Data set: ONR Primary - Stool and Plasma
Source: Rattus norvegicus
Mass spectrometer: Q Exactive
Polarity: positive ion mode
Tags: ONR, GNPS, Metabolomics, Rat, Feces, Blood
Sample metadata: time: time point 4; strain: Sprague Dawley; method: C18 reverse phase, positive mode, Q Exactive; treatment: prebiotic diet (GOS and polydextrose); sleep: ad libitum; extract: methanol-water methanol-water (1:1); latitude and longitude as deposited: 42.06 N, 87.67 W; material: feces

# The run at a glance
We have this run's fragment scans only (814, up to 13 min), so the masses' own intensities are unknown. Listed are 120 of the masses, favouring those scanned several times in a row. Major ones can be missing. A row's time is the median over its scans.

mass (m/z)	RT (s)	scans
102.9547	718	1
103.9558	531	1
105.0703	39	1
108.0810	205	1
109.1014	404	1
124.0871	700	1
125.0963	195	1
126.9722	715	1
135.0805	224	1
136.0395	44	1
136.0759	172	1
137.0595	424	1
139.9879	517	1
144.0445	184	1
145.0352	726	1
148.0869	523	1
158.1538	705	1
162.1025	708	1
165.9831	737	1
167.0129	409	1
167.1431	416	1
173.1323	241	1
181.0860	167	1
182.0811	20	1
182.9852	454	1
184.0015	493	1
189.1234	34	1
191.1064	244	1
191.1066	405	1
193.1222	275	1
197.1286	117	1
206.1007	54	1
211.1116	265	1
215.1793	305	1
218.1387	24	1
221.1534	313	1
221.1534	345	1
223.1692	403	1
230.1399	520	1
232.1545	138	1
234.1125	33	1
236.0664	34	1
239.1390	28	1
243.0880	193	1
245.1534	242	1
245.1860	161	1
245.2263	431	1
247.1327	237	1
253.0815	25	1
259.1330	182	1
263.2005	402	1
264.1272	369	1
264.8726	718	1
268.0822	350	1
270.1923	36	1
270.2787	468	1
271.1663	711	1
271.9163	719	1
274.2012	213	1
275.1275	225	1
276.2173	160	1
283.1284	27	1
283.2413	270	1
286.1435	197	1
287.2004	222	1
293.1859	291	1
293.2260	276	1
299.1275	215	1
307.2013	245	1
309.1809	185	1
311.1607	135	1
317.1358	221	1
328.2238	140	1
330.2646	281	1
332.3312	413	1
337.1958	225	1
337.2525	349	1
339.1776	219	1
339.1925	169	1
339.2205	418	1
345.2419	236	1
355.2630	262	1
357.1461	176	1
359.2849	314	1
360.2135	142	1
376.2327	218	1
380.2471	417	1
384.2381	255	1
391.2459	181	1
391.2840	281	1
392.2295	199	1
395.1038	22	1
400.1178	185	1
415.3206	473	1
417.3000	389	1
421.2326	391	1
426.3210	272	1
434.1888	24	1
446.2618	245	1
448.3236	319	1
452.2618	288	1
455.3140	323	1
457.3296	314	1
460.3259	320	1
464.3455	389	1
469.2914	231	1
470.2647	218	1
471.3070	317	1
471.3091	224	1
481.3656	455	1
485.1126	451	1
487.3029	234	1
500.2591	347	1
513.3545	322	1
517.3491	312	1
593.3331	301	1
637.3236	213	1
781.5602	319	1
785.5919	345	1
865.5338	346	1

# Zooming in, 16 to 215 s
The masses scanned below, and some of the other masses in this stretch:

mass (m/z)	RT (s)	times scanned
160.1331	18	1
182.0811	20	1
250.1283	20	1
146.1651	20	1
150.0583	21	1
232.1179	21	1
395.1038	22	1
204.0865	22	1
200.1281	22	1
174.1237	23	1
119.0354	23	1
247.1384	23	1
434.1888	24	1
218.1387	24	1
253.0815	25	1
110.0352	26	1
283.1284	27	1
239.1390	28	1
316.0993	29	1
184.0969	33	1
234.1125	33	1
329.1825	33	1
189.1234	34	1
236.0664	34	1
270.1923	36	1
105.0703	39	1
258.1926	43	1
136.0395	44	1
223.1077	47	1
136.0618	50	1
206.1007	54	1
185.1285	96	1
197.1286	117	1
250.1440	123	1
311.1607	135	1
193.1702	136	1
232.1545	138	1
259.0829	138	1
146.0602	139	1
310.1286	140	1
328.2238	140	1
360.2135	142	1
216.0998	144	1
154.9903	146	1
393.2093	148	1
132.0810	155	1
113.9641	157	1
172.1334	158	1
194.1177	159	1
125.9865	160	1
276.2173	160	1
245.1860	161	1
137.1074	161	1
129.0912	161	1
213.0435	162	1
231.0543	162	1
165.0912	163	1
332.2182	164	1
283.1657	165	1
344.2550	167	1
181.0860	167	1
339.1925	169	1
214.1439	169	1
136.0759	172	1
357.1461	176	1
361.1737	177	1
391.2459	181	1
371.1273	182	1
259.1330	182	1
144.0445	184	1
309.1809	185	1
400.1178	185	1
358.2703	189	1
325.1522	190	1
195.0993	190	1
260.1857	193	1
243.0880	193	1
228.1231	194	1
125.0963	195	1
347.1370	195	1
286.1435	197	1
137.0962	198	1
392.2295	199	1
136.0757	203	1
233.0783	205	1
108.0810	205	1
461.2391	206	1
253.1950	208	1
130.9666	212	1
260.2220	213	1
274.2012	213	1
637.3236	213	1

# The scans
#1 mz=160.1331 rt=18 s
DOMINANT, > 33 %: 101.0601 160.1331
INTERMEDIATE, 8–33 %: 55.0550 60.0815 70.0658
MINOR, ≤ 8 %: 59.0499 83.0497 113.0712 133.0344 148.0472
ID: The ion is C8H18NO2+.
Peaks:
  55.0550 C4H7+ loss of C4H11NO2
  59.0499 C3H7O+ loss of C5H11NO
  60.0815 C3H10N+ loss of C5H8O2
  70.0658 C4H8N+ loss of C4H10O2
  83.0497 C5H7O+
  101.0601 C5H9O2+ loss of C3H9N
  160.1331 precursor

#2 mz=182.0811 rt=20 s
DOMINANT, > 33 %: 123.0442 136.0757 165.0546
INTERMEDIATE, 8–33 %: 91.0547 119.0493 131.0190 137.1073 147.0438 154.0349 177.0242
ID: [M+H]+ of C9H11NO3. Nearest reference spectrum Tyrosine, NC(Cc1ccc(O)cc1)C(=O)O; the fit is partial, so an isomer is as likely.
Peaks:
  91.0547 C7H7+ loss of C2H5NO3
  119.0493 C8H7O+ loss of CH5NO2
  123.0442 C7H7O2+ loss of C2H5NO
  136.0757 C8H10NO+ loss of CH2O2
  147.0438 C9H7O2+ loss of H2O + NH3
  165.0546 C9H9O3+ loss of NH3

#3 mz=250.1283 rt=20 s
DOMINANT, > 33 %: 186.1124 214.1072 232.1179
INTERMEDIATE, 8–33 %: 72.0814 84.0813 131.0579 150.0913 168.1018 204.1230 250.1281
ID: C10H20NO6+; most likely C10H19NO6 as [M+H]+. No structure assigned.
Peaks:
  72.0814 C4H10N+ loss of C6H10O6
  84.0813 C5H10N+ loss of C5H10O6
  150.0913 C9H12NO+
  168.1018 C9H14NO2+
  186.1124 C9H16NO3+ loss of CH2O2 + H2O
  204.1230 C9H18NO4+ loss of CH2O2
  214.1072 C10H16NO4+ loss of 2 H2O
  232.1179 C10H18NO5+ loss of H2O
  250.1281 precursor
Candidates for C10H19NO6 [M+H]+, with the chance of each:
  CC(C)C(NCC1(O)OCC(O)C1O)C(=O)O (in silico), p=0.14
  CC(C)C(NCC(=O)C(O)C(O)CO)C(=O)O, p=0.13
  O=C(O)CCCCNCC1(O)OCC(O)C1O, p=0.04
  not listed, p=0.69

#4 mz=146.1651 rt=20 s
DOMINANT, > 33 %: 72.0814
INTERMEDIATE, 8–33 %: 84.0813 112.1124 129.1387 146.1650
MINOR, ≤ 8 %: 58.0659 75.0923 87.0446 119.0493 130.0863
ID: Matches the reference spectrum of spermidine. Formula C7H19N3, ion [M+H]+, structure NCCCCNCCCN.
Peaks:
  58.0659 C3H8N+ loss of C4H12N2
  72.0814 C4H10N+ (piece *CCCCN)
  75.0923 C3H11N2+ loss of C4H9N
  129.1387 C7H17N2+ loss of NH3
  146.1650 precursor

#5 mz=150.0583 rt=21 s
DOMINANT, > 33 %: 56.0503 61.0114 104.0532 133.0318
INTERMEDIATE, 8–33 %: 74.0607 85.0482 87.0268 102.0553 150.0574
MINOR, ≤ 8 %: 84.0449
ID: [M+H]+ of Methionine (C5H11NO2S); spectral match. CSCCC(N)C(=O)O.
Peaks:
  56.0503 C3H6N+ loss of C2H6O2S
  61.0114 C2H5S+ loss of C3H7NO2
  74.0607 C3H8NO+ loss of C2H4OS
  84.0449 C4H6NO+
  87.0268 C4H7S+ loss of CH5NO2
  102.0553 C4H8NO2+ loss of CH4S
  104.0532 C4H10NS+ loss of CH2O2
  133.0318 C5H9O2S+ loss of NH3
  150.0574 precursor

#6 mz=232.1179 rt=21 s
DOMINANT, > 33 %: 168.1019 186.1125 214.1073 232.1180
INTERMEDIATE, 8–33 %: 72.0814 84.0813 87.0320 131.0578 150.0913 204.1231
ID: Elutes with scan 3, and the two masses fit one molecule, C10H19NO6, as [M+H]+ there and [M+H-H2O]+ here. The ion is then C10H18NO5+.
Peaks:
  72.0814 C4H10N+ loss of C6H8O5
  84.0813 C5H10N+ loss of C5H8O5
  150.0913 C9H12NO+
  168.1019 C9H14NO2+ loss of CH2O2 + H2O
  186.1125 C9H16NO3+ loss of CH2O2
  204.1231 C9H18NO4+ loss of CO
  214.1073 C10H16NO4+ loss of H2O
  232.1180 precursor

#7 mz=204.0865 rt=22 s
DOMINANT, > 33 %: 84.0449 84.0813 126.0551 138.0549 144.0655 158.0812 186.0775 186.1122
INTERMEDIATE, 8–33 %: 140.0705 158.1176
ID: The ion is C8H14NO5+.
Peaks:
  84.0449 C4H6NO+ loss of C4H8O4
  84.0813 C5H10N+ loss of C3H4O5
  126.0551 C6H8NO2+ loss of C2H6O3
  138.0549 C7H8NO2+
  140.0705 C7H10NO2+ loss of CH2O2 + H2O
  144.0655 C6H10NO3+ loss of C2H4O2
  158.0812 C7H12NO3+ loss of CH2O2

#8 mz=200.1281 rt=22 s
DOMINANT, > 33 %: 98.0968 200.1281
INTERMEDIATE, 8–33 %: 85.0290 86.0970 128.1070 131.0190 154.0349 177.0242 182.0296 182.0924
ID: The ion is C10H18NO3+.
Peaks:
  85.0290 C4H5O2+ loss of C6H13NO
  86.0970 C5H12N+ loss of C5H6O3
  98.0968 C6H12N+ loss of C4H6O3
  128.1070 C7H14NO+ loss of C3H4O2
  200.1281 precursor

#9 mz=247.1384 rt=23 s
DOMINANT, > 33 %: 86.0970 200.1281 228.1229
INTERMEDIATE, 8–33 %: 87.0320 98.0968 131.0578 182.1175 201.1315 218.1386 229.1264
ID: No formula scored well. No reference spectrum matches.

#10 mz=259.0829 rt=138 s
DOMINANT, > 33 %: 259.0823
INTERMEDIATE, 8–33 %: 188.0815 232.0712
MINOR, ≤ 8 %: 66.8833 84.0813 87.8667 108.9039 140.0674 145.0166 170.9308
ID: C12H11N4O3+; most likely C12H10N4O3 as [M+H]+. No structure assigned. A better scan would help confirm this.
Peaks:
  188.0815 C10H10N3O+ loss of C2HNO2
  232.0712 C11H10N3O3+ loss of HCN
  259.0823 precursor
Candidates for C12H10N4O3 [M+H]+, with the chance of each:
  8-methoxy-7-methyl-1H-benzo[g]pteridine-2,4-dione, COc1cc2nc3[nH]c(=O)[nH]c(=O)c3nc2cc1C, p=0.09
  11-hydroxylumichrome, Cc1cc2nc3[nH]c(=O)[nH]c(=O)c3nc2cc1CO, p=0.06
  not listed, p=0.85

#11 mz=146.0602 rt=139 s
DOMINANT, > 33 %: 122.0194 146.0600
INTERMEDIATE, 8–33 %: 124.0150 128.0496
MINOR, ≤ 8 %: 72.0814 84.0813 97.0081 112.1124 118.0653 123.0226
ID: The ion is C9H8NO+.

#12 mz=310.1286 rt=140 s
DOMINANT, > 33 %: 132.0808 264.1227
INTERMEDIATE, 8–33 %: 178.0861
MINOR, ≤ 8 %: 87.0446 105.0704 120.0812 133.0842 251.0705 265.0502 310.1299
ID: Tentative composition C15H20NO6+. The call may need more than this one scan.
Peaks:
  87.0446 C4H7O2+
  105.0704 C8H9+
  132.0808 C9H10N+ loss of C6H10O6
  178.0861 C10H12NO2+ loss of C5H8O4
  264.1227 C14H18NO4+ loss of CH2O2
  310.1299 precursor

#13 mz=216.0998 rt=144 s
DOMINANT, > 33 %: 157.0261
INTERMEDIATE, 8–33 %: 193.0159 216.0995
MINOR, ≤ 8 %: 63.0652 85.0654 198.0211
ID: C11H15NNaO2+; most likely C11H15NO2 as [M+Na]+. No structure assigned. A better scan would help confirm this.
Peaks:
  157.0261 C8H6NaO2+ loss of C3H9N
  216.0995 precursor

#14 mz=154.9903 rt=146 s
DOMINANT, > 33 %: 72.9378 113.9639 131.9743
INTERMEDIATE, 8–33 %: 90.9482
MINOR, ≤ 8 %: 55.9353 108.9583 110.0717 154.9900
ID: Likely inorganic or metal-containing ion.

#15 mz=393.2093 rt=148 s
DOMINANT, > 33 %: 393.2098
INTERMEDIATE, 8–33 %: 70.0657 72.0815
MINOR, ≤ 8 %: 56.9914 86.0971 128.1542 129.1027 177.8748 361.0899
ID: Fragments with one fitting formula: 129.1027 C6H13N2O+, 86.0971 C5H12N+, 70.0657 C4H8N+. No formula scored well. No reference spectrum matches.

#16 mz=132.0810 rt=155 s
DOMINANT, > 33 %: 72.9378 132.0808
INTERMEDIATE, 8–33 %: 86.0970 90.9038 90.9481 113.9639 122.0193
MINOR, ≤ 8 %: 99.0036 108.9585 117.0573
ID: Tentative composition C9H10N+.

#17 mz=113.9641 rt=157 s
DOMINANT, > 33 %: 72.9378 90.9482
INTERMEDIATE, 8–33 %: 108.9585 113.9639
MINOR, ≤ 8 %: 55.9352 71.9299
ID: Reads as iron adduct ion (FeC2H4NO+).

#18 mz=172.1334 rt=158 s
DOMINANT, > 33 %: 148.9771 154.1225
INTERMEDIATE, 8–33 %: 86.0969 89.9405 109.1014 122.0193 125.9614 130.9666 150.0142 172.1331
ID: The ion is C9H18NO2+. Much of the strong signal is not assigned to this ion.

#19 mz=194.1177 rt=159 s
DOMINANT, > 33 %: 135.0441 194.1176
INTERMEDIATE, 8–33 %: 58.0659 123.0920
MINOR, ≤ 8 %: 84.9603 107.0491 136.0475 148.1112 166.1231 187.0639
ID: Tentatively (4-carboxyphenyl)methyl-trimethylazanium, C[N+](C)(C)Cc1ccc(C(=O)O)cc1 (C11H16NO2, [M]+).
Peaks:
  58.0659 C3H8N+ loss of C8H8O2
  107.0491 C7H7O+ loss of C4H9NO
  135.0441 C8H7O2+ loss of C3H9N
  166.1231 C10H16NO+ loss of CO
  194.1176 precursor
Candidates for C11H16NO2 [M]+, with the chance of each:
  (4-carboxyphenyl)methyl-trimethylazanium, C[N+](C)(C)Cc1ccc(C(=O)O)cc1, p=0.55
  (3-carboxyphenyl)methyl-trimethylazanium, C[N+](C)(C)Cc1cccc(C(=O)O)c1, p=0.06
  not listed, p=0.39

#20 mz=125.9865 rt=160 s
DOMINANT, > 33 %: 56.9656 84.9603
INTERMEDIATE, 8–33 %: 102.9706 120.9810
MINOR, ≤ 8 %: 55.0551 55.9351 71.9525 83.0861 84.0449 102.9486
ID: Reads as calcium adduct ion (CaC3H4NO2+).

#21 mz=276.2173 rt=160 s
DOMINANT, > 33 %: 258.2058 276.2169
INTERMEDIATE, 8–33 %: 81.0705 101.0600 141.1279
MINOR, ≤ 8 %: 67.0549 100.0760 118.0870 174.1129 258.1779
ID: C14H30NO4+; most likely C14H29NO4 as [M+H]+. No structure assigned.
Peaks:
  67.0549 C5H7+
  81.0705 C6H9+
  100.0760 C5H10NO+ loss of C9H20O3
  101.0600 C5H9O2+ loss of C9H21NO2
  118.0870 C5H12NO2+ loss of C9H18O2
  141.1279 C9H17O+ loss of C5H13NO3
  174.1129 C8H16NO3+ loss of C6H14O
  276.2169 precursor

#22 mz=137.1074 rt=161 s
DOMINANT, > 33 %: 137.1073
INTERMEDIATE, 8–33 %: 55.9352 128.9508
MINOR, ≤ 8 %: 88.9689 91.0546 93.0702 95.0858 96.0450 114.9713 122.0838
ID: Tentative composition C8H13N2+. A better scan would help confirm this.

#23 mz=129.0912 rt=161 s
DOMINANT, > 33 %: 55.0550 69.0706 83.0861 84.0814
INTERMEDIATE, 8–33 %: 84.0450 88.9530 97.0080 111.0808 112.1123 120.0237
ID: Mass differences fit H2O to 111.0808, CH2O2 to 83.0861, C2H4O2 to 69.0706. Fragments with one fitting formula: 111.0808 C7H11O+, 84.0814 C5H10N+, 84.0450 C4H6NO+, 83.0861 C6H11+. No formula scored well. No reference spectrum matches.

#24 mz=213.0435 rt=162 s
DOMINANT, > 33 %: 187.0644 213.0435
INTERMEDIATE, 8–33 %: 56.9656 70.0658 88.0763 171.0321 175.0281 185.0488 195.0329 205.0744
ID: Reads as calcium adduct ion (CaC8H13O4+). A better scan would help confirm this.

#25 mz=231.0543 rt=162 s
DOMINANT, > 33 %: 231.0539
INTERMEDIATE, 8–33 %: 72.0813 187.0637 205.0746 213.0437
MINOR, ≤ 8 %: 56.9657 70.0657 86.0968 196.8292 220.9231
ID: Likely metal adduct ion. A better scan would help confirm this.

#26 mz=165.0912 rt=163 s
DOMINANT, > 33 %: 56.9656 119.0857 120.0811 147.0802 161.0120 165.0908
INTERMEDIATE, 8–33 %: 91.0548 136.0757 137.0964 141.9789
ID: Mass differences fit H2O to 147.0802, CO to 137.0964, CH2O2 to 119.0857. Fragments with one fitting formula: 147.0802 C10H11O+, 137.0964 C9H13O+, 136.0757 C8H10NO+, 120.0811 C8H10N+, 119.0857 C9H11+, 91.0548 C7H7+. No formula scored well. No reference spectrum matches.

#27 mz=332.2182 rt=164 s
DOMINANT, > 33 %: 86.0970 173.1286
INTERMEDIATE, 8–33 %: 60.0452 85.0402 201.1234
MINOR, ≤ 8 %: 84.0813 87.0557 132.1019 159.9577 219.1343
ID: C15H30N3O5+; most likely C15H29N3O5 as [M+H]+. No structure assigned.
Peaks:
  60.0452 C2H6NO+
  85.0402 C3H5N2O+
  86.0970 C5H12N+
  87.0557 C3H7N2O+
  132.1019 C6H14NO2+
  173.1286 C8H17N2O2+ loss of C7H13NO3
  201.1234 C9H17N2O3+ loss of C6H13NO2
Candidates for C15H29N3O5 [M+H]+, with the chance of each:
  Ser-Ile-Ile, CCC(C)C(NC(=O)C(NC(=O)C(N)CO)C(C)CC)C(=O)O, p=0.16
  Ser-Ile-Leu, CCC(C)C(NC(=O)C(N)CO)C(=O)NC(CC(C)C)C(=O)O, p=0.10
  Ser-Leu-Leu, CC(C)CC(NC(=O)C(CC(C)C)NC(=O)C(N)CO)C(=O)O, p=0.04
  Ser-Leu-Ile, CCC(C)C(NC(=O)C(CC(C)C)NC(=O)C(N)CO)C(=O)O, p=0.04
  not listed, p=0.66

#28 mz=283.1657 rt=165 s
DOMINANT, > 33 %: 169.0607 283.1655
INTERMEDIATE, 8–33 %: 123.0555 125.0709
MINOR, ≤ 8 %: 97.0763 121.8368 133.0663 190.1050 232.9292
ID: Fragments with one fitting formula: 169.0607 C7H9N2O3+, 125.0709 C6H9N2O+, 123.0555 C6H7N2O+, 97.0763 C5H9N2+. Ranked ion formulas (unconfirmed): C14H23N2O4+ 0.43. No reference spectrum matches.

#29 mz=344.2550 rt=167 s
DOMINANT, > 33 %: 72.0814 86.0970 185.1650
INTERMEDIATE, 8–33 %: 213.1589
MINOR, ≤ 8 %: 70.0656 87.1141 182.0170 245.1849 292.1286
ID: C17H34N3O4+; most likely C17H33N3O4 as [M+H]+. No structure assigned.
Peaks:
  70.0656 C4H8N+
  72.0814 C4H10N+
  86.0970 C5H12N+
  185.1650 C10H21N2O+ loss of C7H13NO3
Candidates for C17H33N3O4 [M+H]+, with the chance of each:
  Val-Ile-Ile, CCC(C)C(NC(=O)C(NC(=O)C(N)C(C)C)C(C)CC)C(=O)O, p=0.06
  Val-Ile-Leu, CCC(C)C(NC(=O)C(N)C(C)C)C(=O)NC(CC(C)C)C(=O)O, p=0.04
  Val-Leu-Ile, CCC(C)C(NC(=O)C(CC(C)C)NC(=O)C(N)C(C)C)C(=O)O, p=0.03
  not listed, p=0.87

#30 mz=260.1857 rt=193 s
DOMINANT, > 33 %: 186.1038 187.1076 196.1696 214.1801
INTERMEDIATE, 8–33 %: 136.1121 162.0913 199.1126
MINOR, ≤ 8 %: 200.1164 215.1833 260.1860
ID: The ion is C13H26NO4+.
Peaks:
  136.1121 C9H14N+
  162.0913 C10H12NO+
  196.1696 C12H22NO+ loss of CH2O2 + H2O
  214.1801 C12H24NO2+ loss of CH2O2
  260.1860 precursor

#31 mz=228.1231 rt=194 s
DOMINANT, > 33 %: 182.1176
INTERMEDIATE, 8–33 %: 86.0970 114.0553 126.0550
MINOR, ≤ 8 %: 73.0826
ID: C11H18NO4+; most likely C11H17NO4 as [M+H]+. No structure assigned.
Peaks:
  86.0970 C5H12N+ loss of C6H6O4
  114.0553 C5H8NO2+ loss of C6H10O2
  126.0550 C6H8NO2+ loss of C5H10O2
  182.1176 C10H16NO2+ loss of CH2O2

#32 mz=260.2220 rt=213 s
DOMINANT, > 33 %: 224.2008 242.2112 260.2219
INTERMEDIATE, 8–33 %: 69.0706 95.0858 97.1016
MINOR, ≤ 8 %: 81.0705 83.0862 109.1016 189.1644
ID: C14H30NO3+; most likely C14H29NO3 as [M+H]+. No structure assigned. Likely class: Fatty Acyls.
Peaks:
  69.0706 C5H9+ loss of C9H21NO3
  81.0705 C6H9+
  83.0862 C6H11+ loss of C8H19NO3
  95.0858 C7H11+
  97.1016 C7H13+ loss of C7H17NO3
  109.1016 C8H13+
  189.1644 C14H21+
  224.2008 C14H26NO+ loss of 2 H2O
  242.2112 C14H28NO2+ loss of H2O
  260.2219 precursor

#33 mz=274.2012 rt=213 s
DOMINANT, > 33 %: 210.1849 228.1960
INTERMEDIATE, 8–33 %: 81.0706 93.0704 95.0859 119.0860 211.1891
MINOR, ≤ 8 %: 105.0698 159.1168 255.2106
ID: C14H28NO4+; most likely C14H27NO4 as [M+H]+. No structure assigned.
Peaks:
  81.0706 C6H9+ loss of C8H19NO4
  93.0704 C7H9+
  95.0859 C7H11+ loss of C7H17NO4
  105.0698 C8H9+
  119.0860 C9H11+
  159.1168 C12H15+
  210.1849 C13H24NO+ loss of CH2O2 + H2O
  228.1960 C13H26NO2+ loss of CH2O2
Candidates for C14H27NO4 [M+H]+, with the chance of each:
  2-aminotetradecanedioic acid, NC(CCCCCCCCCCCC(=O)O)C(=O)O, p=0.28
  O=C(O)CCCCCCCCCCCNCC(=O)O (in silico), p=0.06
  not listed, p=0.66

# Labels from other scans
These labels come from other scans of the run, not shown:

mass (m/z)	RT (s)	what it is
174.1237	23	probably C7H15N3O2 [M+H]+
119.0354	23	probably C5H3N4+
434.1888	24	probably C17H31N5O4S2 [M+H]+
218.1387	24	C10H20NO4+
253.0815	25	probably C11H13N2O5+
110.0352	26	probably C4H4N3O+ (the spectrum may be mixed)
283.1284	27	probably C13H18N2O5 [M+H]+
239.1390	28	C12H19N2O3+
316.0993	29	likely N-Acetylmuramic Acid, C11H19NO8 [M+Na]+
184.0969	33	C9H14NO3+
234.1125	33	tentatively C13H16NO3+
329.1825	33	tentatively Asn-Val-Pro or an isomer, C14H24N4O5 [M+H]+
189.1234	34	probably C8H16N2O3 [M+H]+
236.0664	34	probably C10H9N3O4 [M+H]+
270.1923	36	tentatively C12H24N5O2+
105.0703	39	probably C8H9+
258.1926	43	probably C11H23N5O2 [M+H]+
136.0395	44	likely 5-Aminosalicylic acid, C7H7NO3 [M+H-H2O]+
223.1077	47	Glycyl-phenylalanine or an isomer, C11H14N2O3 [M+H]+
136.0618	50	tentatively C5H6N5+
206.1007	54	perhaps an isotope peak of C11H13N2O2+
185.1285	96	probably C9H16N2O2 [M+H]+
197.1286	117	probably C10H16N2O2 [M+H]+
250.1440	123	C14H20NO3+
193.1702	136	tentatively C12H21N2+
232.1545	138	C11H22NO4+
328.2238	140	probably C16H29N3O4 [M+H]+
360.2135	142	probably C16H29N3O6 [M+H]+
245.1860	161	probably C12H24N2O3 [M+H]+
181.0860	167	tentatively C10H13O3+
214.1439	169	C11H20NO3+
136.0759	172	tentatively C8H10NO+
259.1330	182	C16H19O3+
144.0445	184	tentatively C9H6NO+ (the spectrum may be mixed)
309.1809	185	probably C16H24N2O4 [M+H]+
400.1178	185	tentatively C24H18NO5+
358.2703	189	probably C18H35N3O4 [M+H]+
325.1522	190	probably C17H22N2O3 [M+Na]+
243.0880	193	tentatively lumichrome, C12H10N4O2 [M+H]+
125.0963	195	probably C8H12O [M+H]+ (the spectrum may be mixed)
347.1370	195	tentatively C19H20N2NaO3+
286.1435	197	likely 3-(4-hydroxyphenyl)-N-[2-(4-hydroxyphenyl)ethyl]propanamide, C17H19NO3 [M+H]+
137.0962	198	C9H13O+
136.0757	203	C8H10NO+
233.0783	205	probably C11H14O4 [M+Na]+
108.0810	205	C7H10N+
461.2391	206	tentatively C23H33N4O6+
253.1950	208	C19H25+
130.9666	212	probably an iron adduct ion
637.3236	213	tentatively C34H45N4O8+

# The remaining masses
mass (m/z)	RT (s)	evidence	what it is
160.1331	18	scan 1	C8H18NO2+
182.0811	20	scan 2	tentatively Tyrosine or an isomer, C9H11NO3 [M+H]+
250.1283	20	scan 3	probably C10H19NO6 [M+H]+
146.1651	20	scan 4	putatively spermidine, C7H19N3 [M+H]+
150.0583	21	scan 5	putatively Methionine, C5H11NO2S [M+H]+
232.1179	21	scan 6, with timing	probably [M+H-H2O]+ of the molecule that gives 250.1283 (C10H19NO6)
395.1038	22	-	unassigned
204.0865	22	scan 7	C8H14NO5+
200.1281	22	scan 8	C10H18NO3+
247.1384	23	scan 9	unassigned
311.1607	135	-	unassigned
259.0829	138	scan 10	probably C12H10N4O3 [M+H]+
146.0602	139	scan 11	probably C9H8NO+
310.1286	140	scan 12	tentatively C15H20NO6+
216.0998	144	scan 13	probably C11H15NO2 [M+Na]+
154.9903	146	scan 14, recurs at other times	probably an inorganic or metal-containing ion (perhaps background, or a peak's tail)
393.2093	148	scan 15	unassigned
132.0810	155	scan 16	tentatively C9H10N+
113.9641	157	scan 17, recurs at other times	probably an iron adduct ion (perhaps background, or a peak's tail)
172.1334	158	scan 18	probably C9H18NO2+ (the spectrum may be mixed)
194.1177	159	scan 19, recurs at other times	tentatively (4-carboxyphenyl)methyl-trimethylazanium, C11H16NO2 [M]+, usually a lab contaminant (perhaps background, or a peak's tail)
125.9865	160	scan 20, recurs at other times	probably a calcium adduct ion (perhaps background, or a peak's tail)
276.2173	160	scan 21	probably C14H29NO4 [M+H]+
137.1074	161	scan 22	tentatively C8H13N2+
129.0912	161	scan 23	unassigned
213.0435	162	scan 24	probably a calcium adduct ion
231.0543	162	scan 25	probably a metal adduct ion
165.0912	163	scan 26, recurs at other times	unassigned (perhaps background, or a peak's tail)
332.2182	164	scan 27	probably C15H29N3O5 [M+H]+
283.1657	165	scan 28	unassigned
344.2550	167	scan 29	probably C17H33N3O4 [M+H]+
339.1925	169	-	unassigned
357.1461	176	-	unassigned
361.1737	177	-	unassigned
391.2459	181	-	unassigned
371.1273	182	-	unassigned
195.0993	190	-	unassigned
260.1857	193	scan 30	C13H26NO4+
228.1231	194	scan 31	probably C11H17NO4 [M+H]+
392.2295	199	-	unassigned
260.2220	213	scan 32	probably C14H29NO3 [M+H]+
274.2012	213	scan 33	probably C14H27NO4 [M+H]+

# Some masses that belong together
- At 20 s, 2 masses probably come from one molecule, C10H19NO6: 250.1283 [M+H]+ and 232.1179 [M+H-H2O]+.